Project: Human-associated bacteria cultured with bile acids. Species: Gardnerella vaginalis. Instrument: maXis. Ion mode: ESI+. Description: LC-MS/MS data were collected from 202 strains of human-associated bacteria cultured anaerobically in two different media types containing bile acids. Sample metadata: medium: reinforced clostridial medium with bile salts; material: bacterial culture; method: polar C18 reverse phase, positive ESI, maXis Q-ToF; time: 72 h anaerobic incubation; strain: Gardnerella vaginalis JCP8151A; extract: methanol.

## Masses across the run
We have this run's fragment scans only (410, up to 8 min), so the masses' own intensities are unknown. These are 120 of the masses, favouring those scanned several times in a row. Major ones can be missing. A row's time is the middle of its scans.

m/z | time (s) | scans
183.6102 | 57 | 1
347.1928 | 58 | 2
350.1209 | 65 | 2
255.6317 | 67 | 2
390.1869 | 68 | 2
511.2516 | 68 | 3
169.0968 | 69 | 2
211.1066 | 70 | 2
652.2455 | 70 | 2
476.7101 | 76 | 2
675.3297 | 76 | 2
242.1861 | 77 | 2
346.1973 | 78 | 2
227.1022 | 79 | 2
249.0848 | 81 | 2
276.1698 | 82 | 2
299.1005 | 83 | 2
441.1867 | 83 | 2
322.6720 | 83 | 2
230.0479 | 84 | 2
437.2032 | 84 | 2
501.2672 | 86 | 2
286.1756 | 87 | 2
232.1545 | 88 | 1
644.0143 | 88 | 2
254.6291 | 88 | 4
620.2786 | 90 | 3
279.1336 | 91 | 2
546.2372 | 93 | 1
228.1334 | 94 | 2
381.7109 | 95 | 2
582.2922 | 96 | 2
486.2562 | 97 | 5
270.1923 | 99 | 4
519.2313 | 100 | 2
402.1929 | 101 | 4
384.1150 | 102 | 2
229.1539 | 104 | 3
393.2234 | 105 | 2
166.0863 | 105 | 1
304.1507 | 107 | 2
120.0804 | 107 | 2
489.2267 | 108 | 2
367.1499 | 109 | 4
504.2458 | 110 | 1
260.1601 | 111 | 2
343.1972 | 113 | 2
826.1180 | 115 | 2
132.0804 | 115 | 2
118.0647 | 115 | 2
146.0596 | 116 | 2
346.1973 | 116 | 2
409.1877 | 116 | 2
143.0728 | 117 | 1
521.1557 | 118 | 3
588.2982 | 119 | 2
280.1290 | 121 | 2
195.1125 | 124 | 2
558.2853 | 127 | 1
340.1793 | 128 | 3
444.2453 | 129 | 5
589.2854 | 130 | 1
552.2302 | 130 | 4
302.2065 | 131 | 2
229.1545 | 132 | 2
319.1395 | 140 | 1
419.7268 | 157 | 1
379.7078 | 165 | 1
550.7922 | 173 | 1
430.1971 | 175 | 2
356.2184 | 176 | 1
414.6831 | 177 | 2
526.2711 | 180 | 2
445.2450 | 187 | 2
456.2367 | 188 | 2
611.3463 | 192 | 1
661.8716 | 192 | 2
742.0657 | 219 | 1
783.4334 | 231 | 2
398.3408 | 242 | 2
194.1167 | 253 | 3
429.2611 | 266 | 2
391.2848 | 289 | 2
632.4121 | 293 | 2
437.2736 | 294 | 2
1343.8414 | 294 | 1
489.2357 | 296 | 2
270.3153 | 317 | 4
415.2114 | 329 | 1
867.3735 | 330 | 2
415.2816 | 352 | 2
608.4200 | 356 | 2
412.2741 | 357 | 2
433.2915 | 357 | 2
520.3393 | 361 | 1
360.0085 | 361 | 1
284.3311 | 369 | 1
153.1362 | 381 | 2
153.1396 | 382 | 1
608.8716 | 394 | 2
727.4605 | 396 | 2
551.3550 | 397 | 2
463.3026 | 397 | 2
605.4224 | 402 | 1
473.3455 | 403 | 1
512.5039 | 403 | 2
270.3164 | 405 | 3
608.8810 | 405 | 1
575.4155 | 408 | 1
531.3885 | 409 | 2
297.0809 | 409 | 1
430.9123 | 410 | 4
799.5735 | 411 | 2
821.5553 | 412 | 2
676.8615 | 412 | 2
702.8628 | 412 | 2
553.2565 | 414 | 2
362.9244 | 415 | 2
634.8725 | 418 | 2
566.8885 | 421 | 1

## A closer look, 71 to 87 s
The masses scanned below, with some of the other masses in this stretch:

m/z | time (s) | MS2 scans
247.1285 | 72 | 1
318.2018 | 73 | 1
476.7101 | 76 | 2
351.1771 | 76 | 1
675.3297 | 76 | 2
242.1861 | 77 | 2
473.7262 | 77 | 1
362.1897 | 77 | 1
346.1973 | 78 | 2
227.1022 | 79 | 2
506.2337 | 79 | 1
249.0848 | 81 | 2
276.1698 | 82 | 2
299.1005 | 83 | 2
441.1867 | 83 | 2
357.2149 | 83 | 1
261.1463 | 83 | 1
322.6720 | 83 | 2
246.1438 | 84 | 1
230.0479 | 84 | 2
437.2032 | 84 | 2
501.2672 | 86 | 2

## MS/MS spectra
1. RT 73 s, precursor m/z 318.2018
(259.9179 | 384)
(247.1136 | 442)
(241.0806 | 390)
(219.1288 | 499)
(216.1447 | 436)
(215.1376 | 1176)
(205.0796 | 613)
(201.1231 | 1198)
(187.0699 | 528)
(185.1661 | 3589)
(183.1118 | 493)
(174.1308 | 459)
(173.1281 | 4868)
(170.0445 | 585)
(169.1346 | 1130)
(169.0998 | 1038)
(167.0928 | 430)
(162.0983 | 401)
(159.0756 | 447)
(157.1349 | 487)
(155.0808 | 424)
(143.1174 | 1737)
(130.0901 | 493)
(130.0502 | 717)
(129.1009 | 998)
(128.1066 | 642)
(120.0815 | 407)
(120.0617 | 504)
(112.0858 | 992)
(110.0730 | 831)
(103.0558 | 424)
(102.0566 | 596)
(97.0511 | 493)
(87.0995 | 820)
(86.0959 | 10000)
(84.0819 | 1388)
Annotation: Ion C14H28N3O5+, likely [M+H]+ of C14H27N3O5; structure open. A better scan would help confirm this. (p = 0.79).
Assigned peaks: m/z 201.1231 C9H17N2O3+; m/z 183.1118 C9H15N2O2+; m/z 173.1281 C8H17N2O2+; m/z 170.0445 C7H8NO4+; m/z 159.0756 C6H11N2O3+; m/z 155.0808 C7H11N2O2+; m/z 143.1174 C7H15N2O+; m/z 130.0502 C5H8NO3+; m/z 128.1066 C7H14NO+; m/z 120.0815 C8H10N+; m/z 86.0959 C5H12N+
Possible structures for C14H27N3O5 [M+H]+ (probability): Val-Leu-Ser, CC(C)CC(NC(=O)C(N)C(C)C)C(=O)NC(CO)C(=O)O 12%; Val-Ile-Ser, CCC(C)C(NC(=O)C(N)C(C)C)C(=O)NC(CO)C(=O)O 7%; Leu-Val-Ser, CC(C)CC(N)C(=O)NC(C(=O)NC(CO)C(=O)O)C(C)C 7%; Ile-Ser-Val, CCC(C)C(N)C(=O)NC(CO)C(=O)NC(C(=O)O)C(C)C 5%; Ser-Ile-Val, CCC(C)C(NC(=O)C(N)CO)C(=O)NC(C(=O)O)C(C)C 4%; something else 65%

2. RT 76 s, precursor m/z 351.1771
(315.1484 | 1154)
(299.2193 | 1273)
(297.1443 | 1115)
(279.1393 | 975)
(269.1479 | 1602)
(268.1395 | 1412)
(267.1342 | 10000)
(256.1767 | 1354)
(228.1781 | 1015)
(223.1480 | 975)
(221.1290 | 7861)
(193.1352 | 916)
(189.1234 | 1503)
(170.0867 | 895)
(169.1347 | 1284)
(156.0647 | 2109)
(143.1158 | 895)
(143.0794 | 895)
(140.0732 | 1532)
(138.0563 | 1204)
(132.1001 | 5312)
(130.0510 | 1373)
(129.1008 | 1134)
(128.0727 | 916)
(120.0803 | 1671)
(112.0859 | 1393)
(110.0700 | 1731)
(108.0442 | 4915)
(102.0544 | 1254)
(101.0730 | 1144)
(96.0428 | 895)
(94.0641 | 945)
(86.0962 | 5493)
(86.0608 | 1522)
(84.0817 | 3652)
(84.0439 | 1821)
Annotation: Ion C14H27N2O8+, likely [M+H]+ of C14H26N2O8; structure open. (p = 0.90). Class: Carboxylic acids and derivatives. A better scan would help confirm this.
Assigned peaks: m/z 297.1443 C14H21N2O5+; m/z 269.1479 C13H21N2O4+; m/z 267.1342 C13H19N2O4+; m/z 221.1290 C12H17N2O2+; m/z 189.1234 C8H17N2O3+; m/z 156.0647 C7H10NO3+; m/z 120.0803 C8H10N+; m/z 108.0442 C6H6NO+; m/z 102.0544 C4H8NO2+; m/z 94.0641 C6H8N+; m/z 86.0962 C5H12N+; m/z 86.0608 C4H8NO+; m/z 84.0817 C5H10N+; m/z 84.0439 C4H6NO+

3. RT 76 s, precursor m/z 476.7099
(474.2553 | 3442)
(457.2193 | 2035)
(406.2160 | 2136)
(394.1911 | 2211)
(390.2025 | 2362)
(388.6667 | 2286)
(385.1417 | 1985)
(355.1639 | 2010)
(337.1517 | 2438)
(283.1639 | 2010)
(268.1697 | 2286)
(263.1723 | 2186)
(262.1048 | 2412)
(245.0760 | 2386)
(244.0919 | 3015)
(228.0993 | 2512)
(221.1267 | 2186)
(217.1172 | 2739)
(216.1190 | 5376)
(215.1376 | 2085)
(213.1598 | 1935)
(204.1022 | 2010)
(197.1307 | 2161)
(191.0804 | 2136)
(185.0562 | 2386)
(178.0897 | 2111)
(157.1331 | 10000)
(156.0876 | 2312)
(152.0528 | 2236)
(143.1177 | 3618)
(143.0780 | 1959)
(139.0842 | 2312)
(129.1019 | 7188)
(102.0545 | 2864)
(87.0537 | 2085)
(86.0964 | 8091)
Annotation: Small ions: 102.0545 C4H8NO2+, 86.0964 C5H12N+.

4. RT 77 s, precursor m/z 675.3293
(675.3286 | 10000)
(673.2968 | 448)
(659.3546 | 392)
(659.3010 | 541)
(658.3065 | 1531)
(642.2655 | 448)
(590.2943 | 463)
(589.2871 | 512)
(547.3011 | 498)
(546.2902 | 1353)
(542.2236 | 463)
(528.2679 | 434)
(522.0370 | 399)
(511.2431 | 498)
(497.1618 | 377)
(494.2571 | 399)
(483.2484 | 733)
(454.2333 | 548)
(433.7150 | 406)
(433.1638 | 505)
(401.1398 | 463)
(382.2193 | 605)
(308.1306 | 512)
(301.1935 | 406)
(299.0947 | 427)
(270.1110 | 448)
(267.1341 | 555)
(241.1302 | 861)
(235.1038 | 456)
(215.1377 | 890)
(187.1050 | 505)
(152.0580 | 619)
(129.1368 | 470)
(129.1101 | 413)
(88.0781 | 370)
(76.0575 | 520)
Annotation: Ion C27H47N8O12+, likely [M+H]+ of C27H46N8O12; structure open. A better scan would help confirm this. (p = 0.78).
Assigned peaks: m/z 675.3286 C27H47N8O12+ precursor; m/z 659.3010 C26H43N8O12+; m/z 658.3065 C27H44N7O12+; m/z 528.2679 C23H38N5O9+; m/z 511.2431 C24H31N8O5+; m/z 497.1618 C21H27N3O11+•; m/z 433.1638 C10H25N8O11+; m/z 308.1306 C8H18N7O6+; m/z 299.0947 C6H15N6O8+; m/z 241.1302 C10H17N4O3+; m/z 152.0580 C7H8N2O2+•
Possible structures for C27H46N8O12 [M+H]+ (probability): CC(C)CC(NC(=O)C(CCC(=O)O)NC(=O)C(N)CCCN=C(N)N)C(=O)NC(CCC(=O)O)C(=O)NC(CCC(=O)O)C(=O)O 12%; CCC(C)C(NC(=O)C(CCC(=O)O)NC(=O)C(N)CCCNC(=N)N)C(=O)NC(CCC(=O)O)C(=O)NC(CCC(=O)O)C(=O)O (in silico) 3%; something else 85%

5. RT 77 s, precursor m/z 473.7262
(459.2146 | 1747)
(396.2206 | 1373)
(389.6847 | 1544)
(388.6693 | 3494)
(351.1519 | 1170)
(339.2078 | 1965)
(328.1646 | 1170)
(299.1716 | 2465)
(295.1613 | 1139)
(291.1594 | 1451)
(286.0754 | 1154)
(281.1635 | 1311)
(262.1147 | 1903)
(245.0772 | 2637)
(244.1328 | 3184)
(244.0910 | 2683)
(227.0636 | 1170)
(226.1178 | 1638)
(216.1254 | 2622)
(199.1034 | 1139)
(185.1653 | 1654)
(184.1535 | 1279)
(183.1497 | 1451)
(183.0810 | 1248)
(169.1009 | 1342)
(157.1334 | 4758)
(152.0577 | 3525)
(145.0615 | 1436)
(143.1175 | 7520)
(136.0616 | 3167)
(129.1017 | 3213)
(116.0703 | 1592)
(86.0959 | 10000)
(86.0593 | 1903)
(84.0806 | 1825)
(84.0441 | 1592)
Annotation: Small ions: 169.1009 C13H13+, 116.0703 C5H10NO2+, 86.0959 C5H12N+, 86.0593 C4H8NO+, 84.0806 C5H10N+, 84.0441 C4H6NO+.

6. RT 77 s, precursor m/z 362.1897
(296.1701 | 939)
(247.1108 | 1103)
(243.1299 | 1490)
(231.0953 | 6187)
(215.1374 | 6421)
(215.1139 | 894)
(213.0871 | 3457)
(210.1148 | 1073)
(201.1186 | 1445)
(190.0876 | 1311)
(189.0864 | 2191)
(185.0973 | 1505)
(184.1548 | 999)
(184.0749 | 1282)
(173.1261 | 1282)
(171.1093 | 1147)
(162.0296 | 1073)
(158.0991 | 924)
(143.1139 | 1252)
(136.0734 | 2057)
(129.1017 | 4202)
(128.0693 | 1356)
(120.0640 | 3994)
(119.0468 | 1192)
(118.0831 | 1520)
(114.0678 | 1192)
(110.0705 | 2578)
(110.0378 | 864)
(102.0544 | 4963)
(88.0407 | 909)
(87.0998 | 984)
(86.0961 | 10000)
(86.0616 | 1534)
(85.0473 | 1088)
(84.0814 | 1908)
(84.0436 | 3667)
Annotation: Small ions: 110.0705 C5H8N3+, 102.0544 C4H8NO2+, 86.0961 C5H12N+, 84.0814 C5H10N+, 84.0436 C4H6NO+.

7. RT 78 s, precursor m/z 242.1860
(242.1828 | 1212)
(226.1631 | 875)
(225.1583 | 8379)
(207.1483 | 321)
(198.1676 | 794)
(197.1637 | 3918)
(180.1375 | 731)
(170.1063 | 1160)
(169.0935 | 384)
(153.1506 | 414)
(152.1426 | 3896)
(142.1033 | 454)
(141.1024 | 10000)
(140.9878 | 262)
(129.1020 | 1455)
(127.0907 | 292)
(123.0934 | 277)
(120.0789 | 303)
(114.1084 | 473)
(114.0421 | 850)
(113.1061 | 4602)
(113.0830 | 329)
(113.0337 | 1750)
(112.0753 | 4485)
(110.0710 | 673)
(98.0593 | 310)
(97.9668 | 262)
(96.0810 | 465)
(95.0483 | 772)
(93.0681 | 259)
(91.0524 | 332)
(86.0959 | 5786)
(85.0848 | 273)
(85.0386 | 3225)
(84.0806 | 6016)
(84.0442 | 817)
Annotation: Ion C12H24N3O2+, likely [M+H]+ of C12H23N3O2; structure open. (p = 0.72).
Assigned peaks: m/z 225.1583 C12H21N2O2+; m/z 197.1637 C11H21N2O+; m/z 180.1375 C11H18NO+; m/z 152.1426 C10H18N+; m/z 141.1024 C7H13N2O+; m/z 129.1020 C6H13N2O+; m/z 113.0337 C4H5N2O2+; m/z 112.0753 C6H10NO+; m/z 110.0710 C5H8N3+; m/z 96.0810 C6H10N+; m/z 95.0483 C6H7O+; m/z 86.0959 C5H12N+; m/z 84.0806 C5H10N+; m/z 84.0442 C4H6NO+
Possible structures for C12H23N3O2 [M+H]+ (probability): 3-(4-aminobutyl)-6-(2-methylpropyl)piperazine-2,5-dione, CC(C)CC1NC(=O)C(CCCCN)NC1=O 40%; 3-(4-aminobutyl)-6-[(2S)-butan-2-yl]piperazine-2,5-dione, CCC(C)C1NC(=O)C(CCCCN)NC1=O (in silico) 10%; something else 50%

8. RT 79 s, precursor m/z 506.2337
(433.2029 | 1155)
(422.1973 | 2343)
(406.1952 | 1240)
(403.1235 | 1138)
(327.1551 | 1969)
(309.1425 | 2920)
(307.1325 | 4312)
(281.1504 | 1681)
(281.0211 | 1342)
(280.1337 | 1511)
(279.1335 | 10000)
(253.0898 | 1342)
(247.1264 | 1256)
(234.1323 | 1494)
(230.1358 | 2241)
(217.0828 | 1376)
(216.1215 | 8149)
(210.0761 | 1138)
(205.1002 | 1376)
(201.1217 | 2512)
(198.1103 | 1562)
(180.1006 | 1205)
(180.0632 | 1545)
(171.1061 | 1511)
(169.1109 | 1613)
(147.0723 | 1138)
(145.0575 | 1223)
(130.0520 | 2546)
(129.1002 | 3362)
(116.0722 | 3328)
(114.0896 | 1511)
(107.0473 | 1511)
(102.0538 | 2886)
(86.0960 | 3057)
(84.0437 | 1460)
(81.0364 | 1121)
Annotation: Best ion formula, uncertain: C21H36N3O11+. A better scan would help confirm this. (p = 0.84).
Assigned peaks: m/z 433.2029 C18H31N3O9+•; m/z 403.1235 C17H23O11+; m/z 327.1551 C15H23N2O6+; m/z 281.1504 C14H21N2O4+; m/z 280.1337 C18H18NO2+; m/z 279.1335 C14H19N2O4+; m/z 234.1323 C10H20NO5+; m/z 217.0828 C8H13N2O5+; m/z 210.0761 C10H12NO4+; m/z 205.1002 C16H13+; m/z 130.0520 C8H6N2+•; m/z 107.0473 C5H5N3+•; m/z 86.0960 C5H12N+; m/z 84.0437 C4H6NO+

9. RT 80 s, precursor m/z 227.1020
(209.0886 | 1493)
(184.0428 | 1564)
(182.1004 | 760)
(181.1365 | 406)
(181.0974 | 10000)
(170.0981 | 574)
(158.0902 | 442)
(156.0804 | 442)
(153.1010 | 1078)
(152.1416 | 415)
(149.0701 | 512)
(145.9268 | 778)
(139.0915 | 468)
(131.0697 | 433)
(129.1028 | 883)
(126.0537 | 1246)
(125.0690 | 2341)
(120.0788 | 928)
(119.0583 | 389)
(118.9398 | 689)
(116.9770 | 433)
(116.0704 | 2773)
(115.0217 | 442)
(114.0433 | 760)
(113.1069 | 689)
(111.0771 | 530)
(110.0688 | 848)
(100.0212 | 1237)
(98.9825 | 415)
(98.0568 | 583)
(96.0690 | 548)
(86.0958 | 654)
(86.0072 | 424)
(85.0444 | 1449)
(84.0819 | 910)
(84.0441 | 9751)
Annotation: Ion C10H15N2O4+, likely [M+H]+ of C10H14N2O4; structure open. A better scan would help confirm this. (p = 0.78).
Assigned peaks: m/z 181.0974 C9H13N2O2+; m/z 149.0701 C8H9N2O+; m/z 131.0697 C6H11O3+; m/z 129.1028 C6H13N2O+; m/z 116.0704 C5H10NO2+; m/z 113.1069 C6H13N2+; m/z 86.0958 C5H12N+; m/z 84.0441 C4H6NO+

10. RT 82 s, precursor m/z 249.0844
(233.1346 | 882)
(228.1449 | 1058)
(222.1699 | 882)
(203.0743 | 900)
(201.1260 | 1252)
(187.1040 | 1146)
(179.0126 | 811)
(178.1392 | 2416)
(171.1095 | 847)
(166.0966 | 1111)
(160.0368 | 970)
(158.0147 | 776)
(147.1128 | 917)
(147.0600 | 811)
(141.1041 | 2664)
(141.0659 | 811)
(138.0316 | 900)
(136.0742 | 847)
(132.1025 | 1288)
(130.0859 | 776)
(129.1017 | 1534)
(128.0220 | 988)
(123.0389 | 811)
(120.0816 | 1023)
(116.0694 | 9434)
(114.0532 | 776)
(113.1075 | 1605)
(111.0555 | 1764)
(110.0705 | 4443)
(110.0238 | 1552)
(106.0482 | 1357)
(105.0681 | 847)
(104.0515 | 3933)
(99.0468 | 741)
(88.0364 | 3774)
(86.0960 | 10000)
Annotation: Elutes with scan 9, and together they fit one molecule, C10H14N2O4, as [M+H]+ there and [M+Na]+ here. That would make the ion C10H14N2NaO4+.

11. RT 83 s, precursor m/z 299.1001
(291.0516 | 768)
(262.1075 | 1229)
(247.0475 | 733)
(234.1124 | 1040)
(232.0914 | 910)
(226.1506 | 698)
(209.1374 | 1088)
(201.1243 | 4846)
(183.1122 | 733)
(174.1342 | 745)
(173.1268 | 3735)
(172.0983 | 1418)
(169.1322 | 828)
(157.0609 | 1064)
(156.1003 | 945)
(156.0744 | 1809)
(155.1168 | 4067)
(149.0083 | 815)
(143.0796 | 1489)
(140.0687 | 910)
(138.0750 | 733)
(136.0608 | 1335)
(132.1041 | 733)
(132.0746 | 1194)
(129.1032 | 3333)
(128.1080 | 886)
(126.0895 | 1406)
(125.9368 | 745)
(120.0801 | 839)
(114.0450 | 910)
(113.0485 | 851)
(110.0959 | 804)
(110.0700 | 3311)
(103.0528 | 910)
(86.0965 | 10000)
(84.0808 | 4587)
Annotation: Mass differences fit H3PO4 to 201.1243. Small ions: 157.0609 C6H9N2O3+, 129.1032 C6H13N2O+, 120.0801 C8H10N+, 110.0959 C7H12N+, 86.0965 C5H12N+, 84.0808 C5H10N+.

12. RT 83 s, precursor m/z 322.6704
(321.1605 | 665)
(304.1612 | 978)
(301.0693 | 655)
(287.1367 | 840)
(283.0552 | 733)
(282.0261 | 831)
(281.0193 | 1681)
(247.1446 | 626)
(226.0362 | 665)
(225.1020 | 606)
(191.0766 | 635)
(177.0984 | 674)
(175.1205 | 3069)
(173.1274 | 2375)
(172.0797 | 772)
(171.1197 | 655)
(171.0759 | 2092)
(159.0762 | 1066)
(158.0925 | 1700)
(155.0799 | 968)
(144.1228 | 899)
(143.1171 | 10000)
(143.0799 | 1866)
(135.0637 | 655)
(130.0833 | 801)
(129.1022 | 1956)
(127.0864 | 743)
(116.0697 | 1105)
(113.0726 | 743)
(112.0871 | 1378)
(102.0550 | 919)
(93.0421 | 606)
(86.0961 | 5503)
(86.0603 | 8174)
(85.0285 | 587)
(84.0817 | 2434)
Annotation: Small ions: 116.0697 C5H10NO2+, 102.0550 C4H8NO2+, 86.0961 C5H12N+, 86.0603 C4H8NO+, 85.0285 C4H5O2+, 84.0817 C5H10N+.

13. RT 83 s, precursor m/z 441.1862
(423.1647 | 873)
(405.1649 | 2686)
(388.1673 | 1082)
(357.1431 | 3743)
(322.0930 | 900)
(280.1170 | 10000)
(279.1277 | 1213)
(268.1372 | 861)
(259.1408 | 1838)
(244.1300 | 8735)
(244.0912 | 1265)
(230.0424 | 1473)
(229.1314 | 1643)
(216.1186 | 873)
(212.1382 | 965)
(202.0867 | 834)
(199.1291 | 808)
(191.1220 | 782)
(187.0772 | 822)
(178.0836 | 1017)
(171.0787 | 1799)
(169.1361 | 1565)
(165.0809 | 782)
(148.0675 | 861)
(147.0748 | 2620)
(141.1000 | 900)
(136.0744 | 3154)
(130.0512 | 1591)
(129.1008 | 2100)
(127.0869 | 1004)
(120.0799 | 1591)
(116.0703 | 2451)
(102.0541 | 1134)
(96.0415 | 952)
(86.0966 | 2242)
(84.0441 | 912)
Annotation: Ion C20H29N2O9+, likely [M+H]+ of C20H28N2O9; structure open. (p = 0.86). Class: Carboxylic acids and derivatives. A better scan would help confirm this.
Assigned peaks: m/z 405.1649 C20H25N2O7+; m/z 357.1431 C19H21N2O5+; m/z 322.0930 C15H16NO7+; m/z 280.1170 C14H18NO5+; m/z 230.0424 C9H10O7+•; m/z 202.0867 C12H12NO2+; m/z 127.0869 C6H11N2O+; m/z 120.0799 C8H10N+; m/z 116.0703 C5H10NO2+; m/z 102.0541 C4H8NO2+; m/z 86.0966 C5H12N+; m/z 84.0441 C4H6NO+
Possible structures for C20H28N2O9 [M+H]+ (probability): O=C(CNC(Cc1ccc(O)cc1)C(=O)N1CCCC1C(=O)O)C(O)C(O)C(O)CO (in silico) 6%; O=C(O)C1CCCN1C(=O)C(Cc1ccc(O)cc1)NCC1(O)OC(CO)C(O)C1O (in silico) 5%; something else 89%

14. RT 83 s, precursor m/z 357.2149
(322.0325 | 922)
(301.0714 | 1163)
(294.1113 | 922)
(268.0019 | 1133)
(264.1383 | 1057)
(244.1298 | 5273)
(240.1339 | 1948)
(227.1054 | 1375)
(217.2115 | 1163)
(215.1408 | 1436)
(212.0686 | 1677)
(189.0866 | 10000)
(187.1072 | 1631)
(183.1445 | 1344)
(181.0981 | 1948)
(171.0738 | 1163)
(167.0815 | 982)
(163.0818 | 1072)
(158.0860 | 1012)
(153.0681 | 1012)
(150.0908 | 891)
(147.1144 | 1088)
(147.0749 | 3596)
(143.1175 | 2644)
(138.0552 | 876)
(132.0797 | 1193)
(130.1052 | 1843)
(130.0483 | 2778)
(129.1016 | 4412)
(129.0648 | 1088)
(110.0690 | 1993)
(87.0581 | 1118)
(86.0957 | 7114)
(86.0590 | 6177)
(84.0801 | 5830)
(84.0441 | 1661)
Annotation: Ion C16H29N4O5+, likely [M+H]+ of C16H28N4O5; structure open. A better scan would help confirm this. (p = 0.76).
Assigned peaks: m/z 244.1298 C10H18N3O4+; m/z 240.1339 C11H18N3O3+; m/z 215.1408 C13H17N3+•; m/z 212.0686 C10H12O5+•; m/z 189.0866 C7H13N2O4+; m/z 187.1072 C8H15N2O3+; m/z 181.0981 C9H13N2O2+; m/z 167.0815 C8H11N2O2+; m/z 163.0818 C4H11N4O3+; m/z 150.0908 C9H12NO+; m/z 143.1175 C7H15N2O+; m/z 138.0552 C7H8NO2+; m/z 129.1016 C6H13N2O+; m/z 86.0957 C5H12N+; m/z 84.0801 C5H10N+; m/z 84.0441 C4H6NO+
Possible structures for C16H28N4O5 [M+H]+ (probability): Ile-Pro-Gln, CCC(C)C(N)C(=O)N1CCCC1C(=O)NC(CCC(N)=O)C(=O)O 28%; Leu-Pro-Gln, CC(C)CC(N)C(=O)N1CCCC1C(=O)NC(CCC(N)=O)C(=O)O 14%; something else 58%

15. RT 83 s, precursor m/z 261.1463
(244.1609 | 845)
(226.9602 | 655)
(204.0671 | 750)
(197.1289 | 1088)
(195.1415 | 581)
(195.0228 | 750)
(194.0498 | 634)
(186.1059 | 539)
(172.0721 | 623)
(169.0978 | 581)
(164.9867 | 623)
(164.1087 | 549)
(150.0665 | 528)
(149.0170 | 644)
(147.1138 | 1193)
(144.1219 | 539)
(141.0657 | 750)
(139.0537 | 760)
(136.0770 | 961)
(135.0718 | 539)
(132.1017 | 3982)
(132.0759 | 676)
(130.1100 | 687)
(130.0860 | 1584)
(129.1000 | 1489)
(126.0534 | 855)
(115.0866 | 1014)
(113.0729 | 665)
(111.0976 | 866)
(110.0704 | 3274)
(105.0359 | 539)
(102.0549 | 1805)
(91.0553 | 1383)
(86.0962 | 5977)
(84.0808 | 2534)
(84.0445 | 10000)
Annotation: Ion C11H21N2O5+, likely [M+H]+ of C11H20N2O5; structure open. A better scan would help confirm this. (p = 0.74).
Assigned peaks: m/z 197.1289 C10H17N2O2+; m/z 169.0978 C8H13N2O2+; m/z 141.0657 C6H9N2O2+; m/z 132.1017 C6H14NO2+; m/z 130.0860 C6H12NO2+; m/z 115.0866 C5H11N2O+; m/z 102.0549 C4H8NO2+; m/z 86.0962 C5H12N+; m/z 84.0808 C5H10N+; m/z 84.0445 C4H6NO+
Possible structures for C11H20N2O5 [M+H]+ (probability): Glu-Leu, CC(C)CC(NC(=O)C(N)CCC(=O)O)C(=O)O 15%; gamma-Glutamylleucine, CC(C)CC(NC(=O)CCC(N)C(=O)O)C(=O)O 5%; gamma-Glu-Ile, CCC(C)C(NC(=O)CCC(N)C(=O)O)C(=O)O 5%; something else 75%

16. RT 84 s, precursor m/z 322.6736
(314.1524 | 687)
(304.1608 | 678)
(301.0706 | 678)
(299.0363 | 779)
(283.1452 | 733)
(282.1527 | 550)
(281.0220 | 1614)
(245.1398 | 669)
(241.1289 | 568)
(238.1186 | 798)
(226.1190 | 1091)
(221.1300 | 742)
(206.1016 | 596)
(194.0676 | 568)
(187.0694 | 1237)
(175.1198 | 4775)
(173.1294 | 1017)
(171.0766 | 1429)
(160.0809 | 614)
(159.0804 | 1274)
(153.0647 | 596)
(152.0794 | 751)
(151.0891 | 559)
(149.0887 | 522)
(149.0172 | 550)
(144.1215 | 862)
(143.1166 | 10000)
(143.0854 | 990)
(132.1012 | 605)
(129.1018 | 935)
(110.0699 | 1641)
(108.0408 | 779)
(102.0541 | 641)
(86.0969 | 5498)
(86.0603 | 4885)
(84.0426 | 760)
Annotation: Small ions: 102.0541 C4H8NO2+, 86.0969 C5H12N+, 86.0603 C4H8NO+.

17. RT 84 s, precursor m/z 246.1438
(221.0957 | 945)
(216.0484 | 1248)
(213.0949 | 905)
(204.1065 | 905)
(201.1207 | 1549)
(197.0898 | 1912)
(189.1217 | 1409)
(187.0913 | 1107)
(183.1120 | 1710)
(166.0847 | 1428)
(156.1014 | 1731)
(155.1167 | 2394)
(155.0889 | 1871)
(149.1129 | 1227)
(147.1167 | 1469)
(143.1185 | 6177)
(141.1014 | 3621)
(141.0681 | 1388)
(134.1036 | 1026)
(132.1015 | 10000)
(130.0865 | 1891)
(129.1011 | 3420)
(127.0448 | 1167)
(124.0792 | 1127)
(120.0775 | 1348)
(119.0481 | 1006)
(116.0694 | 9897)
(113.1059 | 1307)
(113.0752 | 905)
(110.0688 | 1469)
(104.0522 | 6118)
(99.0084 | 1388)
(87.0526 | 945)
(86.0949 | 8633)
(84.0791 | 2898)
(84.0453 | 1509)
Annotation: Best ion formula, uncertain: C10H20N3O4+. A better scan would help confirm this.

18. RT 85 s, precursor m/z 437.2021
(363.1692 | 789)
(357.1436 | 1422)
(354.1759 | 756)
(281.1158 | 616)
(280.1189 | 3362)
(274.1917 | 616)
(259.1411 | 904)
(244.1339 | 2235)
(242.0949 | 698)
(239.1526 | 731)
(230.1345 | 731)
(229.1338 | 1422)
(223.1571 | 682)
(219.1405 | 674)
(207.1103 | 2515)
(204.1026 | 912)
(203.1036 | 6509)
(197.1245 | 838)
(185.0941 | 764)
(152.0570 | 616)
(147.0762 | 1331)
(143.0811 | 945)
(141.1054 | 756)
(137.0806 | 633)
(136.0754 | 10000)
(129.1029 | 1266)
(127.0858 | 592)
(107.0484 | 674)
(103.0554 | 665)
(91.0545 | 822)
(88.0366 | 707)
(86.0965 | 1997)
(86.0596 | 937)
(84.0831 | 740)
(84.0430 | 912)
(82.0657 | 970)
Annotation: Best ion formula, uncertain: C20H29N4O7+. A better scan would help confirm this. (p = 0.77).
Assigned peaks: m/z 357.1436 C19H21N2O5+; m/z 281.1158 C18H17O3+; m/z 280.1189 C14H18NO5+; m/z 274.1917 C16H24N3O+; m/z 244.1339 C15H18NO2+; m/z 242.0949 C18H12N+; m/z 229.1338 C14H17N2O+; m/z 204.1026 C12H14NO2+; m/z 203.1036 C8H15N2O4+; m/z 197.1245 C5H17N4O4+; m/z 147.0762 C5H11N2O3+; m/z 143.0811 C6H11N2O2+; m/z 136.0754 C8H10NO+; m/z 129.1029 C6H13N2O+; m/z 127.0858 C6H11N2O+; m/z 107.0484 C7H7O+; m/z 91.0545 C7H7+; m/z 86.0965 C5H12N+; m/z 86.0596 C4H8NO+; m/z 82.0657 C5H8N+

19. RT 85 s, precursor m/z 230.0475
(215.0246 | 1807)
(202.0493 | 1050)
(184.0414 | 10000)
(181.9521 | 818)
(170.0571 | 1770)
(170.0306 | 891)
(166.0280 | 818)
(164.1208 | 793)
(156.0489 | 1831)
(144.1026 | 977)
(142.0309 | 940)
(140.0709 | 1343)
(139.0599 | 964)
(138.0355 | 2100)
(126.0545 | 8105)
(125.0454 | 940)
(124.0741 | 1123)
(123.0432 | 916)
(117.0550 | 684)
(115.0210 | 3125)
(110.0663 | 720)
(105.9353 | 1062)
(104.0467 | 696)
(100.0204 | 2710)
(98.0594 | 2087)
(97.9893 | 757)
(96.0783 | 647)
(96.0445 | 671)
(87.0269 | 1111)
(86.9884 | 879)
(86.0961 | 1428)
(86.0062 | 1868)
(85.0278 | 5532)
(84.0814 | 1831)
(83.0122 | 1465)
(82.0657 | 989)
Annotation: Ion C9H12NO4S+, likely [M+H]+ of C9H11NO4S; structure open. (p = 0.70). Class: Carboxylic acids and derivatives.
Assigned peaks: m/z 215.0246 C8H9NO4S+•; m/z 170.0571 C8H10O4+•; m/z 140.0709 C7H10NO2+; m/z 126.0545 C6H8NO2+; m/z 123.0432 C7H7O2+; m/z 117.0550 C5H9O3+; m/z 115.0210 C5H7OS+; m/z 98.0594 C5H8NO+; m/z 96.0445 C5H6NO+; m/z 87.0269 C4H7S+; m/z 86.0062 C3H4NS+; m/z 85.0278 C4H5O2+; m/z 84.0814 C5H10N+; m/z 83.0122 C4H3O2+; m/z 82.0657 C5H8N+

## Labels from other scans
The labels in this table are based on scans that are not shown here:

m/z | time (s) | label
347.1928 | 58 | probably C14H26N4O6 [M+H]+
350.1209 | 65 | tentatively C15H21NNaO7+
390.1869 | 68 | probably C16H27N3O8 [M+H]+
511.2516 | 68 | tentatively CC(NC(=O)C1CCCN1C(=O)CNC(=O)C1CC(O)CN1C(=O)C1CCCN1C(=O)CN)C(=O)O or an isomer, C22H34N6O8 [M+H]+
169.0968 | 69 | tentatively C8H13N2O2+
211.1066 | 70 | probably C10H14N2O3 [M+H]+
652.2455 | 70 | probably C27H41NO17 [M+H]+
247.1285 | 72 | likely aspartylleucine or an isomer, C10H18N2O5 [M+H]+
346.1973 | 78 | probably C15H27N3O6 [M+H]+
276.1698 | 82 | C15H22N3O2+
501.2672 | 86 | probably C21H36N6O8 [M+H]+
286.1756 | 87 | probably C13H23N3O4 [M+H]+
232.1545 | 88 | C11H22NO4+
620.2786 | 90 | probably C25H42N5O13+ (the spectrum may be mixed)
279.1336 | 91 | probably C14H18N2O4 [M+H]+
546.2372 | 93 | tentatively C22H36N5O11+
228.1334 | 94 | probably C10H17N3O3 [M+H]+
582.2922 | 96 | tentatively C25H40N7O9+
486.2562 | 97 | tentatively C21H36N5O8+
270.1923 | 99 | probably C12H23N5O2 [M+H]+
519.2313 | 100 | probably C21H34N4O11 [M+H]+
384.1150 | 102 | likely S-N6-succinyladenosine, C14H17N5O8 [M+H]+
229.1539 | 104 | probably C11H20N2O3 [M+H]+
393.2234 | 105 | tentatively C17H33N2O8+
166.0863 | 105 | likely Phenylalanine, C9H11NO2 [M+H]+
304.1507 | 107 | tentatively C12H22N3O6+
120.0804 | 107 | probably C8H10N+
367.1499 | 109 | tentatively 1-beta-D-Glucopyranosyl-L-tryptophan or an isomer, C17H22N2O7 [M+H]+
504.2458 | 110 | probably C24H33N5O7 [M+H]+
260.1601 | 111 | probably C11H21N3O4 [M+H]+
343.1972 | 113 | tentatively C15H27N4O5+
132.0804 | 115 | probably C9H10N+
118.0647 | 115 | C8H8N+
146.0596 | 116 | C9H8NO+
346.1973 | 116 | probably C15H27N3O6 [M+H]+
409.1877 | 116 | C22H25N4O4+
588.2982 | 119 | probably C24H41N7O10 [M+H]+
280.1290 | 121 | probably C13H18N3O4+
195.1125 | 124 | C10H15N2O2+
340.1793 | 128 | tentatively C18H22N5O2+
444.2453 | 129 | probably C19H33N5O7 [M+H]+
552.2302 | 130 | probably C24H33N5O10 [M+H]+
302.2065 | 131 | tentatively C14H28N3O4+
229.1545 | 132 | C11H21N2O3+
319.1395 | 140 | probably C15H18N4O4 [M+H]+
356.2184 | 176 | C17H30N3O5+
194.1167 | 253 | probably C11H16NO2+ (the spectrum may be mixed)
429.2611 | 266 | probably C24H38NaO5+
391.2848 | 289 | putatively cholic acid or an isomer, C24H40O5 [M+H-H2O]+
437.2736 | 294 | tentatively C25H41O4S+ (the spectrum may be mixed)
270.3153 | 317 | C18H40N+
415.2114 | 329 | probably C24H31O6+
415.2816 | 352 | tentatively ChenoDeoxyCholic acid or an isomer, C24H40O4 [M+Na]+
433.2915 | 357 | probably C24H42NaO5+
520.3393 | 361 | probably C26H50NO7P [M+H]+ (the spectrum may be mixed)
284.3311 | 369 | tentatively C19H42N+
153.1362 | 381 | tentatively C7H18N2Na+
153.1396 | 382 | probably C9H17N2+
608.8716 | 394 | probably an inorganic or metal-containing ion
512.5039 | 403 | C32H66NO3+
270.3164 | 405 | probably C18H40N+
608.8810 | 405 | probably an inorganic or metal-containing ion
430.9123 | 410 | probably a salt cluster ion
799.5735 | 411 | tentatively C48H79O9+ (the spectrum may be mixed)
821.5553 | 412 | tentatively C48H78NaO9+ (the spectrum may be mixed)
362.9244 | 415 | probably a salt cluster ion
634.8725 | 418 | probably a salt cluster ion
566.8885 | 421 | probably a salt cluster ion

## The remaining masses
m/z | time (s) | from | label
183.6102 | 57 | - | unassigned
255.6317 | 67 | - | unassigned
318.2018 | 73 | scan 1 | probably C14H27N3O5 [M+H]+
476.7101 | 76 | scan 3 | unassigned
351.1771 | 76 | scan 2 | probably C14H26N2O8 [M+H]+
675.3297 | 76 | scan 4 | probably C27H46N8O12 [M+H]+
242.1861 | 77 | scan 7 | probably C12H23N3O2 [M+H]+
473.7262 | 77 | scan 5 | unassigned
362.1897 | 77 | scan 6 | unassigned
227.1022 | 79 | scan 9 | probably C10H14N2O4 [M+H]+
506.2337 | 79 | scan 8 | tentatively C21H36N3O11+
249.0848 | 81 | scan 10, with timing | probably [M+Na]+ of the molecule that gives 227.1022 (C10H14N2O4)
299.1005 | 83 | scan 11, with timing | probably [M+K]+ of the molecule that gives 261.1463 (C11H20N2O5)
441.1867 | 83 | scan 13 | probably C20H28N2O9 [M+H]+
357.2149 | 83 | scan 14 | probably C16H28N4O5 [M+H]+
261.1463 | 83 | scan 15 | probably C11H20N2O5 [M+H]+
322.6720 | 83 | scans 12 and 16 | unassigned
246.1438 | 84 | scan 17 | tentatively C10H20N3O4+
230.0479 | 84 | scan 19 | probably C9H11NO4S [M+H]+
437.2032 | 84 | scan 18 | tentatively C20H29N4O7+
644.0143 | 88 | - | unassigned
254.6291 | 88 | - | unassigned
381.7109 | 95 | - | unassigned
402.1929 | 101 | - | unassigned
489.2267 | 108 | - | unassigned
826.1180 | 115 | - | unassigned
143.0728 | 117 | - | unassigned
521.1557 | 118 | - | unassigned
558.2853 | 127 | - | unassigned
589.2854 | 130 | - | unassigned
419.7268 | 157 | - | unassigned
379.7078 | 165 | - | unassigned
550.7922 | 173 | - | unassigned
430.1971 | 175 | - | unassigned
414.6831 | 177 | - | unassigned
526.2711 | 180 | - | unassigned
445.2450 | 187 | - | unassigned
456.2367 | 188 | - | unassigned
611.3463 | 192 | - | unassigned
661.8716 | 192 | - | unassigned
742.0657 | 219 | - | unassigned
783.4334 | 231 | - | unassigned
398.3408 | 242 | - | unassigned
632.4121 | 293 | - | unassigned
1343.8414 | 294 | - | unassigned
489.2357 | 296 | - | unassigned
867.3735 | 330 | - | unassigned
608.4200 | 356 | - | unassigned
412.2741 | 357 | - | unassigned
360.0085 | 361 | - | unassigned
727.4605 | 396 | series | likely a PEG-type polymer or detergent, one of a series 44.026 Da apart in neutral mass
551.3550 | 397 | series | likely a PEG-type polymer or detergent, one of a series 44.026 Da apart in neutral mass
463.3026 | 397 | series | likely a PEG-type polymer or detergent, one of a series 44.026 Da apart in neutral mass
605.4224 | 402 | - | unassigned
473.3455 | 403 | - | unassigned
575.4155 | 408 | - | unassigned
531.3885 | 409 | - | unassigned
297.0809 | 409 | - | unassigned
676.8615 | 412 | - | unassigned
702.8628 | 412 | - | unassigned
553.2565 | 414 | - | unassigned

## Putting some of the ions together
- At 79 s, 2 masses probably come from one molecule, C10H14N2O4: 227.1022 [M+H]+ and 249.0848 [M+Na]+.
- At 83 s, 2 masses probably come from one molecule, C11H20N2O5: 261.1463 [M+H]+ and 299.1005 [M+K]+.